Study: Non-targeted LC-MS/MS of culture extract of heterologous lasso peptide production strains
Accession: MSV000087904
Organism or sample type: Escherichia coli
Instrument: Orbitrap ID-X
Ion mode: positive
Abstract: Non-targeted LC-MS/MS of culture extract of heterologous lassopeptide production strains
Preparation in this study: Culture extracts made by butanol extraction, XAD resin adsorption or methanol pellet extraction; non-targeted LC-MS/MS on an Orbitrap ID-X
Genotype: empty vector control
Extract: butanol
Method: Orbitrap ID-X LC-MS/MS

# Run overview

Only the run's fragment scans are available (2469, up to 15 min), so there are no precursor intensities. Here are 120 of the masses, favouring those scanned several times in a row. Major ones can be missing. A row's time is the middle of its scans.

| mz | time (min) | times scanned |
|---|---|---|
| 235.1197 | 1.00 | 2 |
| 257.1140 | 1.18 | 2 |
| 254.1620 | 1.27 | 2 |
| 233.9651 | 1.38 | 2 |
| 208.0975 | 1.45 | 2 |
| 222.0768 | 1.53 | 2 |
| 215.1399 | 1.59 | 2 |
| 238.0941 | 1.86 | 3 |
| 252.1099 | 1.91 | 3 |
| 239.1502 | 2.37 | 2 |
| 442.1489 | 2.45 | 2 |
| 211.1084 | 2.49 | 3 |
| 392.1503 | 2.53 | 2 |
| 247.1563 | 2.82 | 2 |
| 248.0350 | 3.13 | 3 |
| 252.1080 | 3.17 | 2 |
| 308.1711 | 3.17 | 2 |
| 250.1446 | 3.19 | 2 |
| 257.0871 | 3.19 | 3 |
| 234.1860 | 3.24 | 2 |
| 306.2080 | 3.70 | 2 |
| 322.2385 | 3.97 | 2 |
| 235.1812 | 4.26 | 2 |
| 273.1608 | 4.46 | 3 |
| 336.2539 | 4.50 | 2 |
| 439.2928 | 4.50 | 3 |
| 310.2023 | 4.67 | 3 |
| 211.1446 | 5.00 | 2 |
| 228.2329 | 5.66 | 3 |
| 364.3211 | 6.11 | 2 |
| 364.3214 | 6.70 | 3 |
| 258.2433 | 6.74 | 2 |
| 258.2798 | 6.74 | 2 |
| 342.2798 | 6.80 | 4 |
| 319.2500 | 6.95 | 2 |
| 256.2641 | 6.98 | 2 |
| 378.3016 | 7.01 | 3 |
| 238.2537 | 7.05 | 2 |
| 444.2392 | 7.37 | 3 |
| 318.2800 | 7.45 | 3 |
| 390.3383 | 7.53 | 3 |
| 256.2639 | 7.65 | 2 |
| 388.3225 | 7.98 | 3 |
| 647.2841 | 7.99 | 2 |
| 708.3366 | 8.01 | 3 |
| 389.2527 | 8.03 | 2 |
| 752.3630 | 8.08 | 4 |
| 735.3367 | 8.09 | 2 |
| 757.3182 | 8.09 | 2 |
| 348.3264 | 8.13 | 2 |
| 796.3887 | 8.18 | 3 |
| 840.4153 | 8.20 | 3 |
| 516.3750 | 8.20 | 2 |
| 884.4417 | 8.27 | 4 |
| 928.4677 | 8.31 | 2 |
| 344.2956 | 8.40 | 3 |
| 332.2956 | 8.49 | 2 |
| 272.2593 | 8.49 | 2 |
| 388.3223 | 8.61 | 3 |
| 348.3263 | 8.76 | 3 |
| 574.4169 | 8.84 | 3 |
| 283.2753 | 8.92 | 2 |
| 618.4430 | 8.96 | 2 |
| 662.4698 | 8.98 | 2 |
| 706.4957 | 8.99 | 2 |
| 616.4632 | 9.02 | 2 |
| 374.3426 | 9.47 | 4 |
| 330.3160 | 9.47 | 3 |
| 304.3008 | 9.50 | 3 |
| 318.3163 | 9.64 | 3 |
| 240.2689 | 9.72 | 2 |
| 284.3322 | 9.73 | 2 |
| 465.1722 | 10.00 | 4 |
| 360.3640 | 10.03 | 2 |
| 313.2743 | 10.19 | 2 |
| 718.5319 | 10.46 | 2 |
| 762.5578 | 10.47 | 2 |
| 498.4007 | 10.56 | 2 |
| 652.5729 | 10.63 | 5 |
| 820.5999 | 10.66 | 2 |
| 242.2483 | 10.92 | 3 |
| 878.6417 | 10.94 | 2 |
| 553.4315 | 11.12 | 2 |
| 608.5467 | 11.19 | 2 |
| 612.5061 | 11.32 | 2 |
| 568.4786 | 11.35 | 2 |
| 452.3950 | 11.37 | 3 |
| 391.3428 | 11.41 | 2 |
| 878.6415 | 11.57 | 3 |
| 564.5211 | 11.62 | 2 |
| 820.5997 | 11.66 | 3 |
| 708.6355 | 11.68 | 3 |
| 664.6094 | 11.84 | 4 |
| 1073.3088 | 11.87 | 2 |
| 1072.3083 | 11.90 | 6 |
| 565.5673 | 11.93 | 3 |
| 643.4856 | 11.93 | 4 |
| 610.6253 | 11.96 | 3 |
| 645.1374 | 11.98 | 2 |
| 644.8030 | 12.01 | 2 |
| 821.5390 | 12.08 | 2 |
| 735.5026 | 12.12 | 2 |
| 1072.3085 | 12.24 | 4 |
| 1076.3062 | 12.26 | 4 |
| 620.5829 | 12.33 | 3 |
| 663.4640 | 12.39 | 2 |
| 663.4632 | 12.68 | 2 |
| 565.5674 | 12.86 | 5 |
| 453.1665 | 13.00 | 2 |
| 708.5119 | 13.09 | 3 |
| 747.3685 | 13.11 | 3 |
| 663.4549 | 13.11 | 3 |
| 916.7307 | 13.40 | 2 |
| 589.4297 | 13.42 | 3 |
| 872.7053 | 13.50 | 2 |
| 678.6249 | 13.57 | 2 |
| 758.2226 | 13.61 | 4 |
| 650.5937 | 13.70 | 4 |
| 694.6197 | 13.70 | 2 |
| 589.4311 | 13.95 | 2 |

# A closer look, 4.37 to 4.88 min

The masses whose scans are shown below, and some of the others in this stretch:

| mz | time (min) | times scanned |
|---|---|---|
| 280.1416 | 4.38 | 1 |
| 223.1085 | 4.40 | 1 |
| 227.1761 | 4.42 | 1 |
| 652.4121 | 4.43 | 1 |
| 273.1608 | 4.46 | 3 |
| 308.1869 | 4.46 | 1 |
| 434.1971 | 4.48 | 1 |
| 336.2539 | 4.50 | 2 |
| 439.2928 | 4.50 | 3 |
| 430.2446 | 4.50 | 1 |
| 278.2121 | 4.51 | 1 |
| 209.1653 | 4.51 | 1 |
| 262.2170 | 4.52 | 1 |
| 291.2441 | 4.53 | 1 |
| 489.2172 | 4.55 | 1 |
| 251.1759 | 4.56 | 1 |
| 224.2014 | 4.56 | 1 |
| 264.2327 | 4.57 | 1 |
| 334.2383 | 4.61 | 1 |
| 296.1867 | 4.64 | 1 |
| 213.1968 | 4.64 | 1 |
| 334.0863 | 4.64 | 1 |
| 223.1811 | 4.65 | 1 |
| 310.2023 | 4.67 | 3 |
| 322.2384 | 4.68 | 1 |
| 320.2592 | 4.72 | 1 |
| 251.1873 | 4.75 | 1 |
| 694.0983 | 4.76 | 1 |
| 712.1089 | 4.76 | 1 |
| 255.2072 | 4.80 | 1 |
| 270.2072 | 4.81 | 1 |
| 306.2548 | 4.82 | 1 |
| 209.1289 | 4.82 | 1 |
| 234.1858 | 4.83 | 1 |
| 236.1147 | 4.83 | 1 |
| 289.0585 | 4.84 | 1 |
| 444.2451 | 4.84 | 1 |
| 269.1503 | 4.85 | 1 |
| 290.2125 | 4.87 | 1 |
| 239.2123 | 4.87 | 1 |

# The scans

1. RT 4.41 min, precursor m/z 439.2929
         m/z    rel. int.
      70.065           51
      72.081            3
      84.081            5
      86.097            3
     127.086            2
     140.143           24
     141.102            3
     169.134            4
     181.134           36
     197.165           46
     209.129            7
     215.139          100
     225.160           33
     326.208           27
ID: Likely formula C22H38N4O5 ([M+H]+, ion C22H39N4O5+). Class: Carboxylic acids and derivatives.
Annotated peaks:
  225.160 C12H21N2O2+
  215.139 C10H19N2O3+
  209.129 C11H17N2O2+
  197.165 C11H21N2O+
  181.134 C10H17N2O+
  169.134 C9H17N2O+
  140.143 C9H18N+
  84.081 C5H10N+
  70.065 C4H8N+

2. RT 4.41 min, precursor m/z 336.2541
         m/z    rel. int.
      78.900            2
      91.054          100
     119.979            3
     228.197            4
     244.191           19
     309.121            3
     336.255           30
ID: Ion formula C20H34NO3+; adduct and structure open.
Annotated peaks:
  336.255 precursor
  244.191 C13H26NO3+ loss of C7H8
  91.054 C7H7+

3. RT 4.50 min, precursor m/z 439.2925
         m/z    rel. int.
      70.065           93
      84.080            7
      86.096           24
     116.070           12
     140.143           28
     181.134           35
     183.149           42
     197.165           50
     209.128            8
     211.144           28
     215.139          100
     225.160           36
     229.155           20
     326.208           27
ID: Likely formula C22H38N4O5 ([M+H]+, ion C22H39N4O5+). Class: Carboxylic acids and derivatives.
Annotated peaks:
  326.208 C16H28N3O4+
  229.155 C11H21N2O3+
  225.160 C12H21N2O2+
  215.139 C10H19N2O3+
  211.144 C11H19N2O2+
  209.128 C11H17N2O2+
  197.165 C11H21N2O+
  183.149 C10H19N2O+
  181.134 C10H17N2O+
  140.143 C9H18N+
  116.070 C5H10NO2+
  86.096 C5H12N+
  84.080 C5H10N+
  70.065 C4H8N+

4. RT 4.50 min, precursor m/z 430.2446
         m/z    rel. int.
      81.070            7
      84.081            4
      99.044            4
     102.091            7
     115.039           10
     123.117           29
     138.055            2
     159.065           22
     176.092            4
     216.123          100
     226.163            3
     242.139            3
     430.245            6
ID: Ion formula C21H36NO8+; adduct and structure open. Class: Carboxylic acids and derivatives.
Annotated peaks:
  430.245 precursor
  216.123 C10H18NO4+
  159.065 C7H11O4+
  123.117 C9H15+
  115.039 C5H7O3+
  102.091 C5H12NO+
  99.044 C5H7O2+
  84.081 C5H10N+
  81.070 C6H9+

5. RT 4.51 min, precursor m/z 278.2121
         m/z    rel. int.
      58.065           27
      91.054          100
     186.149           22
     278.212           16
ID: Likely formula C17H28NO2 ([M]+, ion C17H28NO2+). Class: Benzene and substituted derivatives.
Ranked candidates for C17H28NO2 [M]+:
  C[N+](C)(CCCCCCCC(=O)O)Cc1ccccc1 (in silico), p=0.24
  none of these, p=0.76
Annotated peaks:
  278.212 precursor
  186.149 C10H20NO2+ loss of C7H8
  91.054 C7H7+
  58.065 C3H8N+

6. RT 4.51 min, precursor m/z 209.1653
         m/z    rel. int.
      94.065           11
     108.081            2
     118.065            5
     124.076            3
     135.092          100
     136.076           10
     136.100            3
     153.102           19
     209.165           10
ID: Ion formula C12H21N2O+; adduct and structure open.
Annotated peaks:
  209.165 precursor
  153.102 C8H13N2O+ loss of C4H8
  136.076 C8H10NO+ loss of C4H11N
  135.092 C8H11N2+ loss of C4H10O
  94.065 C6H8N+

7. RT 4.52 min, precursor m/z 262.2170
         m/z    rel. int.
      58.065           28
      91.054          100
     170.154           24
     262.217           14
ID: Ion formula C17H28NO+; adduct and structure open. Class: Benzene and substituted derivatives.
Ranked candidates for C17H28NO [M]+:
  CC(=O)CCCCCC[N+](C)(C)Cc1ccccc1 (in silico), p=0.10
  CCCCCCC(=O)C[N+](C)(C)Cc1ccccc1 (in silico), p=0.06
  none of these, p=0.84
Annotated peaks:
  262.217 precursor
  170.154 C10H20NO+ loss of C7H8
  91.054 C7H7+
  58.065 C3H8N+

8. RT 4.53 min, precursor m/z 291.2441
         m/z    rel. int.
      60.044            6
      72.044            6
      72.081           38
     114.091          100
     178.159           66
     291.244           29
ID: Ion formula probably C18H31N2O+.
Annotated peaks:
  291.244 precursor
  178.159 C12H20N+
  114.091 C6H12NO+
  72.081 C4H10N+
  72.044 C3H6NO+
  60.044 C2H6NO+

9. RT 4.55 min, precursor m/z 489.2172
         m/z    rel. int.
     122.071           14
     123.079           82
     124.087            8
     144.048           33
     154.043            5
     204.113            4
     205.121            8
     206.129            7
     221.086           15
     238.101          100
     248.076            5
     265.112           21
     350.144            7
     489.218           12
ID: Fragments with one fitting formula: 124.087 C6H10N3+, 122.071 C6H8N3+. Candidate ion formulas, none certain: C24H33N4O5S+, score 0.09. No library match.

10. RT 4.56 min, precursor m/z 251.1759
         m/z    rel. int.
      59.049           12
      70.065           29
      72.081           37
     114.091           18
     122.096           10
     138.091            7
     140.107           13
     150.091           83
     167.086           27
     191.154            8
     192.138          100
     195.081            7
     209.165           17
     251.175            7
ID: Ion formula C14H23N2O2+; adduct and structure open.
Annotated peaks:
  251.175 precursor
  209.165 C12H21N2O+ loss of C2H2O
  192.138 C12H18NO+ loss of C2H5NO
  191.154 C12H19N2+ loss of C2H4O2
  150.091 C9H12NO+
  140.107 C8H14NO+
  138.091 C8H12NO+
  122.096 C8H12N+
  114.091 C6H12NO+
  72.081 C4H10N+
  70.065 C4H8N+
  59.049 C3H7O+

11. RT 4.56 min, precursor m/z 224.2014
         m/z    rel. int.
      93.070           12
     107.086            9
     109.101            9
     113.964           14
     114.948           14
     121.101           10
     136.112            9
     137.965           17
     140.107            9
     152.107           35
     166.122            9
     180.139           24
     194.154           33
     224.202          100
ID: Likely formula C14H25NO ([M+H]+, ion C14H26NO+).
Annotated peaks:
  224.202 precursor
  194.154 C12H20NO+ loss of C2H6
  180.139 C11H18NO+ loss of C3H8
  166.122 C10H16NO+ loss of C4H10
  152.107 C9H14NO+ loss of C5H12
  140.107 C8H14NO+ loss of C6H12
  136.112 C9H14N+ loss of C5H12O
  121.101 C9H13+
  109.101 C8H13+
  107.086 C8H11+
  93.070 C7H9+

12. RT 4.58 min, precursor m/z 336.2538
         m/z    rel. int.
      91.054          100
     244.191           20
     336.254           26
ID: Ion formula C20H34NO3+; adduct and structure open.
Annotated peaks:
  336.254 precursor
  244.191 C13H26NO3+ loss of C7H8
  91.054 C7H7+

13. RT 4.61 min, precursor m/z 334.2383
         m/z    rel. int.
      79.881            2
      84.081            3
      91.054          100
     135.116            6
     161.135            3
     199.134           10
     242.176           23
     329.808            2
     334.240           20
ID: Ion formula C20H32NO3+; adduct and structure open.
Ranked candidates for C20H32NO3 [M]+:
  C[N+](C)(CCCCC(=O)CCCCCC(=O)O)Cc1ccccc1 (in silico), p=0.11
  none of these, p=0.89
Annotated peaks:
  334.240 precursor
  242.176 C13H24NO3+ loss of C7H8
  135.116 C10H15+
  91.054 C7H7+

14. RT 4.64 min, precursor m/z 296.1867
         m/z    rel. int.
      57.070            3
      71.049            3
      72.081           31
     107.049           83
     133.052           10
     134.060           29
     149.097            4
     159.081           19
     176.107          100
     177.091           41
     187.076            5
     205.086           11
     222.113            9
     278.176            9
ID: Likely formula C16H25NO4 ([M+H]+, ion C16H26NO4+).
Annotated peaks:
  278.176 C16H24NO3+ loss of H2O
  222.113 C12H16NO3+ loss of C4H10O
  177.091 C11H13O2+
  176.107 C11H14NO+
  159.081 C11H11O+
  149.097 C10H13O+
  134.060 C8H8NO+
  107.049 C7H7O+
  72.081 C4H10N+

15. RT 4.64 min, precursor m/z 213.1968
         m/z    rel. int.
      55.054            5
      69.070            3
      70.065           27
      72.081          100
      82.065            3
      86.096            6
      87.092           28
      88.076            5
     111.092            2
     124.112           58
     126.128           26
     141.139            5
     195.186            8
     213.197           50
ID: Likely formula C12H24N2O ([M+H]+, ion C12H25N2O+).
Annotated peaks:
  213.197 precursor
  195.186 C12H23N2+ loss of H2O
  141.139 C8H17N2+ loss of C4H8O
  126.128 C8H16N+ loss of C4H9NO
  124.112 C8H14N+ loss of C4H11NO
  88.076 C4H10NO+
  87.092 C4H11N2+
  86.096 C5H12N+
  72.081 C4H10N+
  70.065 C4H8N+
  55.054 C4H7+

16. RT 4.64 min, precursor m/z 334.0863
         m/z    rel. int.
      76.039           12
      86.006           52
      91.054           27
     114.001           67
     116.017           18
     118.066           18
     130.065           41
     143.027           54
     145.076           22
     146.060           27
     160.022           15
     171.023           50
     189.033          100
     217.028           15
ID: Likely formula C15H15N3O4S ([M+H]+, ion C15H16N3O4S+). Class: Carboxylic acids and derivatives.
Annotated peaks:
  217.028 C7H9N2O4S+
  160.022 C9H6NS+
  146.060 C9H8NO+
  145.076 C9H9N2+
  143.027 C5H7N2OS+
  130.065 C9H8N+
  118.066 C8H8N+
  116.017 C4H6NOS+
  114.001 C4H4NOS+
  91.054 C7H7+
  86.006 C3H4NS+
  76.039 C2H6NO2+

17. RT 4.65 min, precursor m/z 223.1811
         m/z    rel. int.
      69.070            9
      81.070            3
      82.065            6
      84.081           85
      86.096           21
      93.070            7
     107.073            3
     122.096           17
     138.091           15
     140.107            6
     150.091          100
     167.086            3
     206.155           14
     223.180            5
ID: Likely formula C13H22N2O ([M+H]+, ion C13H23N2O+).
Annotated peaks:
  223.180 precursor
  206.155 C13H20NO+ loss of NH3
  150.091 C9H12NO+ loss of C4H11N
  140.107 C8H14NO+ loss of C5H9N
  138.091 C8H12NO+ loss of C5H11N
  122.096 C8H12N+
  93.070 C7H9+
  86.096 C5H12N+
  84.081 C5H10N+
  82.065 C5H8N+
  69.070 C5H9+

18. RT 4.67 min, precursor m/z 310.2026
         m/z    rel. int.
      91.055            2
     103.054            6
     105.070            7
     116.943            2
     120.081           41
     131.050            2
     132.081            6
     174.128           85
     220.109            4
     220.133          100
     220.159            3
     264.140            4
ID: Likely formula C17H27NO4 ([M+H]+, ion C17H28NO4+). Class: Carboxylic acids and derivatives.
Annotated peaks:
  220.133 C13H18NO2+ loss of C4H10O2
  174.128 C12H16N+
  132.081 C9H10N+
  120.081 C8H10N+
  105.070 C8H9+
  103.054 C8H7+

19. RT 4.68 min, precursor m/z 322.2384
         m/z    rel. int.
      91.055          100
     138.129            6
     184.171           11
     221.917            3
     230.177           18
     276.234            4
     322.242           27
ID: Ion formula C19H32NO3+; adduct and structure open. A better scan would help confirm this.
Annotated peaks:
  91.055 C7H7+

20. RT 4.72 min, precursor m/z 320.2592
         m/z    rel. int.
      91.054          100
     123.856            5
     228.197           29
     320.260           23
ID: Ion formula C20H34NO2+; adduct and structure open.
Ranked candidates:
  CC1CC(C)(C)OC(C(C)(C)C[N+](C)(C)Cc2ccccc2)O1 as [M]+, p=0.28
  benzyl N-dodecylcarbamate, CCCCCCCCCCCCNC(=O)OCc1ccccc1 as [M+H]+, p=0.07
  benzyl-dimethyl-(2-nonoxy-2-oxoethyl)azanium, CCCCCCCCCOC(=O)C[N+](C)(C)Cc1ccccc1 as [M]+, p=0.04
  none of these, p=0.61
Annotated peaks:
  320.260 precursor
  228.197 C13H26NO2+ loss of C7H8
  91.054 C7H7+

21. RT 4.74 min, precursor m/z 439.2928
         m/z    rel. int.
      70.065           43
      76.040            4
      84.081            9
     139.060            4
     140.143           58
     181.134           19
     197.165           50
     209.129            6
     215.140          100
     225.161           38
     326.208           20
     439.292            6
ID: Likely formula C22H38N4O5 ([M+H]+, ion C22H39N4O5+). Class: Carboxylic acids and derivatives.
Annotated peaks:
  439.292 precursor
  326.208 C16H28N3O4+
  225.161 C12H21N2O2+
  215.140 C10H19N2O3+
  209.129 C11H17N2O2+
  197.165 C11H21N2O+
  181.134 C10H17N2O+
  140.143 C9H18N+
  84.081 C5H10N+
  70.065 C4H8N+

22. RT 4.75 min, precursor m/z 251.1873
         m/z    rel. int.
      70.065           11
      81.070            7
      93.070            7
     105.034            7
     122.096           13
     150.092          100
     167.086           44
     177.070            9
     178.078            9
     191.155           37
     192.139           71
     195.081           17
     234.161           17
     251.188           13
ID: Precursor loses NH3 to 234.161. Fragments with one fitting formula: 150.092 C9H12NO+, 122.096 C8H12N+, 70.065 C4H8N+. No confident formula. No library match.

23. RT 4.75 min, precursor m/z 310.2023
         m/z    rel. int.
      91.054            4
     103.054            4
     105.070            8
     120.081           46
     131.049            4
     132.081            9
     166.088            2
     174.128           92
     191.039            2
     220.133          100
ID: Likely formula C17H27NO4 ([M+H]+, ion C17H28NO4+). Class: Carboxylic acids and derivatives.
Annotated peaks:
  220.133 C13H18NO2+ loss of C4H10O2
  174.128 C12H16N+
  132.081 C9H10N+
  131.049 C9H7O+
  120.081 C8H10N+
  105.070 C8H9+

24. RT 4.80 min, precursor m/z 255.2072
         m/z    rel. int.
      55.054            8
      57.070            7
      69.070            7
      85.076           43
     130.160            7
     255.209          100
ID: Candidate ion formulas, none certain: C14H27N2O2+, score 0.73. Under C14H27N2O2+: fragment formulas: 130.160 C8H20N+, 85.076 C4H9N2+, 69.070 C5H9+, 57.070 C4H9+, 55.054 C4H7+. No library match.

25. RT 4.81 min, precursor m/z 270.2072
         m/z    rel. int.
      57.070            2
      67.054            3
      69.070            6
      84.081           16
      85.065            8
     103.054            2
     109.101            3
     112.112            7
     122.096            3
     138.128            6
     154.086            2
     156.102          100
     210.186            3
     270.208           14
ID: Ion formula C15H28NO3+; adduct and structure open.
Annotated peaks:
  270.208 precursor
  156.102 C8H14NO2+
  138.128 C9H16N+
  112.112 C7H14N+
  85.065 C5H9O+
  84.081 C5H10N+
  69.070 C5H9+

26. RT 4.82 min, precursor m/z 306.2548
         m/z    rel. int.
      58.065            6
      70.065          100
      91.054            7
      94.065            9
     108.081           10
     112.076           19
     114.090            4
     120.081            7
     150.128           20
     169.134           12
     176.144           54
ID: Level 4: C18H31N3O | [M+H]+.
Annotated peaks:
  176.144 C12H18N+
  169.134 C9H17N2O+
  150.128 C10H16N+
  120.081 C8H10N+
  114.090 C6H12NO+
  112.076 C6H10NO+
  108.081 C7H10N+
  94.065 C6H8N+
  91.054 C7H7+
  70.065 C4H8N+
  58.065 C3H8N+

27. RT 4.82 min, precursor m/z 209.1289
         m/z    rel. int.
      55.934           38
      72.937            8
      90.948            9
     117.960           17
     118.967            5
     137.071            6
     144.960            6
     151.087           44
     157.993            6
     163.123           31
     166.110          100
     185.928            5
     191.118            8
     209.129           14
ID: Ion formula C11H17N2O2+; adduct and structure open.
Annotated peaks:
  209.129 precursor
  191.118 C11H15N2O+ loss of H2O
  166.110 C9H14N2O+•
  163.123 C10H15N2+ loss of CH2O2
  151.087 C8H11N2O+ loss of C3H6O
  137.071 C7H9N2O+ loss of C4H8O

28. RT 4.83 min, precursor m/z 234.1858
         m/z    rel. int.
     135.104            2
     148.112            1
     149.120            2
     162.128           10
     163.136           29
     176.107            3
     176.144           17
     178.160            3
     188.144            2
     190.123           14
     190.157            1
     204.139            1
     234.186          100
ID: Likely formula C15H23NO ([M+H]+, ion C15H24NO+).
Annotated peaks:
  234.186 precursor
  190.123 C12H16NO+ loss of C3H8
  188.144 C13H18N+ loss of C2H6O
  178.160 C12H20N+ loss of C3H4O
  176.144 C12H18N+ loss of C3H6O
  176.107 C11H14NO+ loss of C4H10
  163.136 C11H17N+•
  162.128 C11H16N+ loss of C4H8O

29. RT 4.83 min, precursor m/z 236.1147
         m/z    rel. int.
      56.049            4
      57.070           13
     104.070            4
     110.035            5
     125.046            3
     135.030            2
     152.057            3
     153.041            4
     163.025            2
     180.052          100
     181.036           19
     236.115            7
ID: Ion formula C10H14N5O2+; adduct and structure open.
Annotated peaks:
  236.115 precursor
  180.052 C6H6N5O2+ loss of C4H8
  110.035 C4H4N3O+
  57.070 C4H9+

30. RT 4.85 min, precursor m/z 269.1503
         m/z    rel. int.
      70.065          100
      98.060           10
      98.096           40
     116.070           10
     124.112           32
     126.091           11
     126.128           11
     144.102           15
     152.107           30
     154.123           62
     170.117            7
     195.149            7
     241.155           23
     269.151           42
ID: Ion formula C13H21N2O4+; adduct and structure open.
Ranked candidates for C13H20N2O4 [M+H]+:
  CC1NC(=O)C2CCCN2C(=O)C(C(C)C)OC1=O, p=0.23
  CC1NC(=O)C(C(C)C)OC(=O)C2CCCN2C1=O (in silico), p=0.08
  none of these, p=0.69
Annotated peaks:
  269.151 precursor
  241.155 C12H21N2O3+ loss of CO
  195.149 C11H19N2O+ loss of C2H2O3
  170.117 C9H16NO2+ loss of C4H5NO2
  154.123 C9H16NO+
  152.107 C9H14NO+
  144.102 C7H14NO2+
  126.128 C8H16N+
  126.091 C7H12NO+
  124.112 C8H14N+
  116.070 C5H10NO2+
  98.096 C6H12N+
  98.060 C5H8NO+
  70.065 C4H8N+

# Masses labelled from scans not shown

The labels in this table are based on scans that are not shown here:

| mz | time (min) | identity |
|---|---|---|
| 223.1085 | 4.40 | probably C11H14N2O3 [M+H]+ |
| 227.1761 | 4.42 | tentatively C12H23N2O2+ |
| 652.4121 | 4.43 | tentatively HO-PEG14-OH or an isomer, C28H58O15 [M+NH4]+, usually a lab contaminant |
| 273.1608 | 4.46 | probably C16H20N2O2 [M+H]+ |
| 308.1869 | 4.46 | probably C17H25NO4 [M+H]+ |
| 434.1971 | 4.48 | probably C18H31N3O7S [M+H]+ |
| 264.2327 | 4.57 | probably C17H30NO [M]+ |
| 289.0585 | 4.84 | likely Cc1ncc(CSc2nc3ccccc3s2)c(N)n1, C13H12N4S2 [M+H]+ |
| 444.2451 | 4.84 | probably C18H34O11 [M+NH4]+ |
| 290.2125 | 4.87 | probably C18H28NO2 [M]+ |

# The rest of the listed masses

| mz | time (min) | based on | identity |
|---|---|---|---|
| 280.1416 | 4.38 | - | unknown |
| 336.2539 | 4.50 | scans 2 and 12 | C20H34NO3+ |
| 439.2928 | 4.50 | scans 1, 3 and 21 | probably C22H38N4O5 [M+H]+ |
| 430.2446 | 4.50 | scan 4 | C21H36NO8+ |
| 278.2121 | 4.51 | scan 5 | probably C17H28NO2 [M]+ |
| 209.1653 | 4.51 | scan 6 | C12H21N2O+ |
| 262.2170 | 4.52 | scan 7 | C17H28NO+ |
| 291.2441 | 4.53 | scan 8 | tentatively C18H31N2O+ |
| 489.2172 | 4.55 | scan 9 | unknown |
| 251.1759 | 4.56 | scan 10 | C14H23N2O2+ |
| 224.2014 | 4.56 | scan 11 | probably C14H25NO [M+H]+ |
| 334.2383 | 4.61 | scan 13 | C20H32NO3+ |
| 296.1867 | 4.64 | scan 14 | probably C16H25NO4 [M+H]+ |
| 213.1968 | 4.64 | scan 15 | probably C12H24N2O [M+H]+ |
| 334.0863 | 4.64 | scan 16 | probably C15H15N3O4S [M+H]+ |
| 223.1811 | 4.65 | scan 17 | probably C13H22N2O [M+H]+ |
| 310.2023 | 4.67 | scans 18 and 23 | probably C17H27NO4 [M+H]+ |
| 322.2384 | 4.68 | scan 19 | probably C19H32NO3+ |
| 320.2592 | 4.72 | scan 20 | C20H34NO2+ |
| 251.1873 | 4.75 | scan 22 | unknown |
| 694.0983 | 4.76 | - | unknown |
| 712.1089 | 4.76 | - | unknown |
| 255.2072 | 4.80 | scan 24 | unknown |
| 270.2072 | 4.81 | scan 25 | C15H28NO3+ |
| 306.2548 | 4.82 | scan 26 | probably C18H31N3O [M+H]+ |
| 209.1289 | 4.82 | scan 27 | C11H17N2O2+ |
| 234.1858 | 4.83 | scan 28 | probably C15H23NO [M+H]+ |
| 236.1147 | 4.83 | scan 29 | C10H14N5O2+ |
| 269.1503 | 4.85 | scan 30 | C13H21N2O4+ |
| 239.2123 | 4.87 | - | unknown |